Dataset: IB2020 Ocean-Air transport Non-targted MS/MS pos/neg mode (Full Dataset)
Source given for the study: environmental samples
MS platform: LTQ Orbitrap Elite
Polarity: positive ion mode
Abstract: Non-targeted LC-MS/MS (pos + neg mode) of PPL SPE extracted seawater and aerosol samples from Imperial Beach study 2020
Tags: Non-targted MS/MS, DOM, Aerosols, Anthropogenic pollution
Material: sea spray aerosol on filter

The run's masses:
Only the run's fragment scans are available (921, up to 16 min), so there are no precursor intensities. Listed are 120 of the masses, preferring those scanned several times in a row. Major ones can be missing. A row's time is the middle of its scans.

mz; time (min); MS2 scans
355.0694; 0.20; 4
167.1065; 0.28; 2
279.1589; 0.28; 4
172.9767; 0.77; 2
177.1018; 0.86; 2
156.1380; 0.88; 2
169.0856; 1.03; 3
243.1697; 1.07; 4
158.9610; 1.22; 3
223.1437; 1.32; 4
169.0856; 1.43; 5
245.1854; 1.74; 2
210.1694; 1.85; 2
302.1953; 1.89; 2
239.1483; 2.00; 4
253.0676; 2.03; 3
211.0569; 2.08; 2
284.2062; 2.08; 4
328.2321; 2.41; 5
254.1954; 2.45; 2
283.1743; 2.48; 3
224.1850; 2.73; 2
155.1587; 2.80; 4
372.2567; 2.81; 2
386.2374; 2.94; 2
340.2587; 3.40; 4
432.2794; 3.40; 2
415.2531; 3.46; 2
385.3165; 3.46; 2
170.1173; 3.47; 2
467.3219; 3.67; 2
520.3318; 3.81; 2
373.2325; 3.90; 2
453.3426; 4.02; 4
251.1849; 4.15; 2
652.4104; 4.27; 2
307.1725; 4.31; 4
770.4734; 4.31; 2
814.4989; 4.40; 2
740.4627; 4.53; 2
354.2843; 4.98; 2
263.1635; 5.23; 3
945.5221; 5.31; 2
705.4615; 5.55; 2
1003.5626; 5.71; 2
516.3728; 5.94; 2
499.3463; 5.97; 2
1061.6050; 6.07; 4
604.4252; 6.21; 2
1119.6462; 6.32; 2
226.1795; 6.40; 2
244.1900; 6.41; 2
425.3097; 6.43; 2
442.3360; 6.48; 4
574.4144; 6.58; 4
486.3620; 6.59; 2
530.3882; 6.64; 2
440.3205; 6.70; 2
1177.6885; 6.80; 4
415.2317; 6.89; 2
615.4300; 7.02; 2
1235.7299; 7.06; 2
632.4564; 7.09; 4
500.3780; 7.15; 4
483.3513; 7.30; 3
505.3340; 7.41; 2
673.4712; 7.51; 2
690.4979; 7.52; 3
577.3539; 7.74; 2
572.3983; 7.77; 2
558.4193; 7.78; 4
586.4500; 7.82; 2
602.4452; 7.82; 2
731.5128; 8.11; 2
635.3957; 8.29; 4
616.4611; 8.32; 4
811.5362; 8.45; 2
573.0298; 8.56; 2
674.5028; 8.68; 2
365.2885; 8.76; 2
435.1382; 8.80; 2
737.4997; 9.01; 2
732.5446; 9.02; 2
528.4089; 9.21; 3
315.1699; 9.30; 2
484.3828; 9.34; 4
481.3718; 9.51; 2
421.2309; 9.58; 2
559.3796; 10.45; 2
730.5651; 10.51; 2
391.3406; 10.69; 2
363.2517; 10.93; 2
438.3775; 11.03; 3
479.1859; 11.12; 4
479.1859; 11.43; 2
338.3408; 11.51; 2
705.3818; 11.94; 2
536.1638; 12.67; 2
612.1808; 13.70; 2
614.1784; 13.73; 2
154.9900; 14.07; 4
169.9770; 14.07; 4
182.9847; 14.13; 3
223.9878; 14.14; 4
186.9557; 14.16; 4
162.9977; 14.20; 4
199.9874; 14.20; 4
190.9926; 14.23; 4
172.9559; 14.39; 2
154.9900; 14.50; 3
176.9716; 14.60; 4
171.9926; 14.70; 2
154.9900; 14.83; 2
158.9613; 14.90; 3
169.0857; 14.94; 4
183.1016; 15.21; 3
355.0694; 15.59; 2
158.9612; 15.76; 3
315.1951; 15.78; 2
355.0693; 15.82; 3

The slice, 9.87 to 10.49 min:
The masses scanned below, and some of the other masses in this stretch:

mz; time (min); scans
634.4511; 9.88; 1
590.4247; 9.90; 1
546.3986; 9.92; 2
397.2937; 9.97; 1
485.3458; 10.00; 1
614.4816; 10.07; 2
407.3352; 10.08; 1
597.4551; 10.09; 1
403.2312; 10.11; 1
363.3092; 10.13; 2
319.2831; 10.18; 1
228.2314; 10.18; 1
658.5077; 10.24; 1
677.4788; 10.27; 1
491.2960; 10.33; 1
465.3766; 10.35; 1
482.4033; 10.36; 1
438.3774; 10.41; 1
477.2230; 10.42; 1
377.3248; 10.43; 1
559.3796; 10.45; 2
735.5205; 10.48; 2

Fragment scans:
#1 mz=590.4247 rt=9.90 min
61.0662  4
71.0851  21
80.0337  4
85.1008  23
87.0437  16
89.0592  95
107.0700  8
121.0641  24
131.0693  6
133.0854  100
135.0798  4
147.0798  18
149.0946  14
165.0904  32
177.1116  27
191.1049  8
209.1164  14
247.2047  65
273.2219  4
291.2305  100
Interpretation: [M+NH4]+ of C31H56O9; a weak lead is CCCCCCCCCc1ccc(OCCOCCOCCOCCOCCOCCOCCOCCO)cc1 or something close to it. Estimated probability 0.52. Class: Phenol ethers.
Chance of each structure for C31H56O9 [M+NH4]+: CCCCCCCCCc1ccc(OCCOCCOCCOCCOCCOCCOCCOCCO)cc1, p=0.30; CCCCCCC(C)(C)c1ccc(OCCOCCOCCOCCOCCOCCOCCOCCO)cc1, p=0.20; none of these, p=0.50

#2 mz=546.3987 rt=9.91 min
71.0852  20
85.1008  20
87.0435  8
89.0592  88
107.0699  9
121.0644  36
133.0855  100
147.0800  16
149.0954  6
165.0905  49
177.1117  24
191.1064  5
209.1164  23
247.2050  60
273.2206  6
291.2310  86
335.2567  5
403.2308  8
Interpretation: [M+NH4]+ of C29H52O8; a weak lead is CCCCCCCCCc1ccc(OCCOCCOCCOCCOCCOCCOCCO)cc1 or something close to it. Estimated probability 0.52. Class: Benzene and substituted derivatives.
Chance of each structure for C29H52O8 [M+NH4]+: CCCCCCCCCc1ccc(OCCOCCOCCOCCOCCOCCOCCO)cc1, p=0.22; CCCCCCC(C)(C)c1ccc(OCCOCCOCCOCCOCCOCCOCCO)cc1, p=0.18; none of these, p=0.60

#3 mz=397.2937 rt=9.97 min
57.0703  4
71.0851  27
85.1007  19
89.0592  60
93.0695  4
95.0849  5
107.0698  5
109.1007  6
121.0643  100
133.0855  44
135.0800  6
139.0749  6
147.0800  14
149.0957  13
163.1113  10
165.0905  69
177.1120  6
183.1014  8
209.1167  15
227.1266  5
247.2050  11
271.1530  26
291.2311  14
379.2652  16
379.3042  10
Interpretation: Ion C23H41O5+, likely [M+H]+ of C23H40O5; structure open. Estimated probability 0.97.
Chance of each structure for C23H40O5 [M+H]+: CCCCCCC(C)(C)c1ccc(OCCOCCOCCOCCO)cc1, p=0.17; nonoxynol 4, CCCCCCCCCc1ccc(OCCOCCOCCOCCO)cc1, p=0.15; none of these, p=0.68

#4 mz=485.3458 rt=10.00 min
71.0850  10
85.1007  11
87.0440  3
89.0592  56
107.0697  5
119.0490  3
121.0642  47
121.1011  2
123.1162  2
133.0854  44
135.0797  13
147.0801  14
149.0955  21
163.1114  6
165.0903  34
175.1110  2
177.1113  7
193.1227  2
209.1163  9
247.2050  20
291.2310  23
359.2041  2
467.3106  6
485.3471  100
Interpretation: [M+H]+ of C27H48O7; a weak lead is CCCCCCCCCc1ccc(OCCOCCOCCOCCOCCOCCO)cc1 or something close to it. Estimated probability 0.51. Class: Benzene and substituted derivatives.
Chance of each structure for C27H48O7 [M+H]+: CCCCCCCCCc1ccc(OCCOCCOCCOCCOCCOCCO)cc1, p=0.12; CCCCCCC(C)(C)c1ccc(OCCOCCOCCOCCOCCOCCO)cc1, p=0.12; none of these, p=0.76

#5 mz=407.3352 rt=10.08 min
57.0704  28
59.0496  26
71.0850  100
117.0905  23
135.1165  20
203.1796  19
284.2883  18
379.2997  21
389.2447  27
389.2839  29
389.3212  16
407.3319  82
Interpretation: [M+H]+ of C22H46O6; a weak lead is Laureth-5, CCCCCCCCCCCCOCCOCCOCCOCCOCCO or something close to it. This scan alone may not settle the call. Estimated probability 0.57.
Chance of each structure for C22H46O6 [M+H]+: Laureth-5, CCCCCCCCCCCCOCCOCCOCCOCCOCCO, p=0.24; CCCCCCCCOCCOCCOCCOCCOCCOCCCC, p=0.03; CCCCCCCCCCC(C)OCCOCCOCCOCCOCCO, p=0.03; none of these, p=0.70

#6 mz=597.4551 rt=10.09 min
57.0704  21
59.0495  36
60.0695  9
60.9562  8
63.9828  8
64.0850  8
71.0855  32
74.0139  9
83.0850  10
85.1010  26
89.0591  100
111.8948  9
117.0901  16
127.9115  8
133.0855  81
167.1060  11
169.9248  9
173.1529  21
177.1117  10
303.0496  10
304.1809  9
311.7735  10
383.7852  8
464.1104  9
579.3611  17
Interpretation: Ion C31H65O10+, likely [M+H]+ of C31H64O10; structure open. Estimated probability 0.75. Class: Organooxygen compounds.
Chance of each structure for C31H64O10 [M+H]+: CCCCCCCCCCCCCOCCOCCOCCOCCOCCOCCOCCOCCOCCO, p=0.38; none of these, p=0.62

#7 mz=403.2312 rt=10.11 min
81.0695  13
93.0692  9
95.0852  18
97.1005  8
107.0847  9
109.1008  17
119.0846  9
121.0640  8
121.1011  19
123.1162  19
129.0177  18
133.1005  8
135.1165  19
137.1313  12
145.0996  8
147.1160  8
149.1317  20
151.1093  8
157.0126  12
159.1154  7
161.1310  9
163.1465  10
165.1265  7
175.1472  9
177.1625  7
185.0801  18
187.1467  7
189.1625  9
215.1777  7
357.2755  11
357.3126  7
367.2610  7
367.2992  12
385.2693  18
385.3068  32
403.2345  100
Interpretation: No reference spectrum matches. Formula: undetermined. Small ions: 149.1317 C11H17+, 135.1165 C10H15+, 123.1162 C9H15+, 121.1011 C9H13+, 95.0852 C7H11+.

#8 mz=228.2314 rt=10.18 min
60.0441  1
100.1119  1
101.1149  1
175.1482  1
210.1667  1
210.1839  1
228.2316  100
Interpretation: Best ion formula, uncertain: C14H30NO+. This scan alone may not settle the call.

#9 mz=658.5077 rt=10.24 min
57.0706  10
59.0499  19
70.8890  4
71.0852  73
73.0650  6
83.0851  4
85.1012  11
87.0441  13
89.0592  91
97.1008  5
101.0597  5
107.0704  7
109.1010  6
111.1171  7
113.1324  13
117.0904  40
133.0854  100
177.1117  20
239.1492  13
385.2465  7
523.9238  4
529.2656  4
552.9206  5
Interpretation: [M+NH4]+ of C33H68O11; a weak lead is C13-Alcohol-10-ethoxylate, CCCCCCCCCCCCCOCCOCCOCCOCCOCCOCCOCCOCCOCCOCCO or something close to it. Estimated probability 0.52. Class: Organooxygen compounds.
Chance of each structure for C33H68O11 [M+NH4]+: C13-Alcohol-10-ethoxylate, CCCCCCCCCCCCCOCCOCCOCCOCCOCCOCCOCCOCCOCCOCCO, p=0.20; CC(C)CCCCCCCCCCOCCOCCOCCOCCOCCOCCOCCOCCOCCOCCO, p=0.04; none of these, p=0.76

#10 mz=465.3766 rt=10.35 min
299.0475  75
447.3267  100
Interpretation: Composition C25H53O7+; not identified further. This scan alone may not settle the call.

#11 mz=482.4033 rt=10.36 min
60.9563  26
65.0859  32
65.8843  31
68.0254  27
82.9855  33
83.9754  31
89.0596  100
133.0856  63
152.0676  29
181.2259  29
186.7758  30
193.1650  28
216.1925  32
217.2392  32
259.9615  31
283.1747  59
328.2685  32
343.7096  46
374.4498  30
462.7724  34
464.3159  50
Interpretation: Composition C25H56NO7+; not identified further. This scan alone may not settle the call.

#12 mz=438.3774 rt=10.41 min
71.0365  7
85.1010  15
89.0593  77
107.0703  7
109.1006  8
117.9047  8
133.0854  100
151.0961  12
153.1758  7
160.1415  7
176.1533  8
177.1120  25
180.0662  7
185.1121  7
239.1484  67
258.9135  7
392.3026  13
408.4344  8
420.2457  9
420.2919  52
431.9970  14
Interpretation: Ion C23H52NO6+, likely [M+NH4]+ of C23H48O6; structure open. Estimated probability 0.81. Class: Organooxygen compounds.
Chance of each structure for C23H48O6 [M+NH4]+: 2-[2-[2-[2-(2-tridecoxyethoxy)ethoxy]ethoxy]ethoxy]ethanol, CCCCCCCCCCCCCOCCOCCOCCOCCOCCO, p=0.44; CCCCCCCCCC(CCC)OCCOCCOCCOCCOCCO, p=0.04; none of these, p=0.52

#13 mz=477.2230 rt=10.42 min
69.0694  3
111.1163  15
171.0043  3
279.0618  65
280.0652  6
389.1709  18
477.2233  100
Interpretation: [M+Na]+ of C27H34O6; a weak lead is CC(C)C(=O)OCC(C)(C)C(OC(=O)c1ccccc1C(=O)OCc1ccccc1)C(C)C or something close to it. Estimated probability 0.56. Class: Benzene and substituted derivatives.

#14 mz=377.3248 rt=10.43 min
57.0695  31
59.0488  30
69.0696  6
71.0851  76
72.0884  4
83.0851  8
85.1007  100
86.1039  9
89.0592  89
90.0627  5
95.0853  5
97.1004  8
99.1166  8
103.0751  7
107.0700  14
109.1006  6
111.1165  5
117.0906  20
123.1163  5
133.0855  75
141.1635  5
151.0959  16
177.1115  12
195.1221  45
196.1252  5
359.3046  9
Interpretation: [M+H]+ of C21H44O5; a weak lead is 2-[2-[2-(2-tridecoxyethoxy)ethoxy]ethoxy]ethanol, CCCCCCCCCCCCCOCCOCCOCCOCCO or something close to it. Estimated probability 0.51. Class: Organooxygen compounds.
Chance of each structure for C21H44O5 [M+H]+: 2-[2-[2-(2-tridecoxyethoxy)ethoxy]ethoxy]ethanol, CCCCCCCCCCCCCOCCOCCOCCOCCO, p=0.35; none of these, p=0.65

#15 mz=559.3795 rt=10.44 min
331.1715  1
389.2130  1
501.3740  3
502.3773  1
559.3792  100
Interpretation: [M+Na]+ of C28H56O9; a weak lead is CCCCCCCCCCCCCCOCCOCCOCCOCCOCCOCCOCC(=O)O or something close to it. Estimated probability 0.51.
Chance of each structure for C28H56O9 [M+Na]+: CCCCCCCCCCCCCCOCCOCCOCCOCCOCCOCCOCC(=O)O, p=0.41; CCCCCCCCCCCCC(C)OCCOCCOCCOCCOCCOCCOCC(=O)O, p=0.05; none of these, p=0.54

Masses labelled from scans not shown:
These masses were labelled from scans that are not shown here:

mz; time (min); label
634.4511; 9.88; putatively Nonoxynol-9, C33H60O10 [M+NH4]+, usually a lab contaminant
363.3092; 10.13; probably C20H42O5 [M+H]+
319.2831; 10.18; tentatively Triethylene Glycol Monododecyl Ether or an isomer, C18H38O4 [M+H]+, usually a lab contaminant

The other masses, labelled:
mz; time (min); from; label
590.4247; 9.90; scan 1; tentatively CCCCCCCCCc1ccc(OCCOCCOCCOCCOCCOCCOCCOCCO)cc1 or an isomer, C31H56O9 [M+NH4]+, usually a lab contaminant
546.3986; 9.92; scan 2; tentatively CCCCCCCCCc1ccc(OCCOCCOCCOCCOCCOCCOCCO)cc1 or an isomer, C29H52O8 [M+NH4]+, usually a lab contaminant
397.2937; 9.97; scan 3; probably C23H40O5 [M+H]+
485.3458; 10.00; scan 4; tentatively CCCCCCCCCc1ccc(OCCOCCOCCOCCOCCOCCO)cc1 or an isomer, C27H48O7 [M+H]+, usually a lab contaminant
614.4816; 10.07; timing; probably [M+NH4]+ of the molecule that gives 597.4551 (C31H64O10)
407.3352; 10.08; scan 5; tentatively Laureth-5 or an isomer, C22H46O6 [M+H]+, usually a lab contaminant
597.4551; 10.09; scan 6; probably C31H64O10 [M+H]+
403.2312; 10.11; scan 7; unlabelled
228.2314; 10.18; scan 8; tentatively C14H30NO+
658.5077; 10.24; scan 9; tentatively C13-Alcohol-10-ethoxylate or an isomer, C33H68O11 [M+NH4]+, usually a lab contaminant
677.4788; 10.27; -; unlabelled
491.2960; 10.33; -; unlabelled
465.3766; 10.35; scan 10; probably C25H53O7+
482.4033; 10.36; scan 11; probably C25H56NO7+
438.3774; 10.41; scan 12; probably C23H48O6 [M+NH4]+
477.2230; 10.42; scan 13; tentatively CC(C)C(=O)OCC(C)(C)C(OC(=O)c1ccccc1C(=O)OCc1ccccc1)C(C)C or an isomer, C27H34O6 [M+Na]+, usually a lab contaminant
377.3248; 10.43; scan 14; tentatively 2-[2-[2-(2-tridecoxyethoxy)ethoxy]ethoxy]ethanol or an isomer, C21H44O5 [M+H]+, usually a lab contaminant
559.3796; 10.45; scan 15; tentatively CCCCCCCCCCCCCCOCCOCCOCCOCCOCCOCCOCC(=O)O or an isomer, C28H56O9 [M+Na]+, usually a lab contaminant
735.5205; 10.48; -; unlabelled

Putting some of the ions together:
- At 10.09 min, 2 masses probably come from one molecule, C31H64O10: 597.4551 [M+H]+ and 614.4816 [M+NH4]+.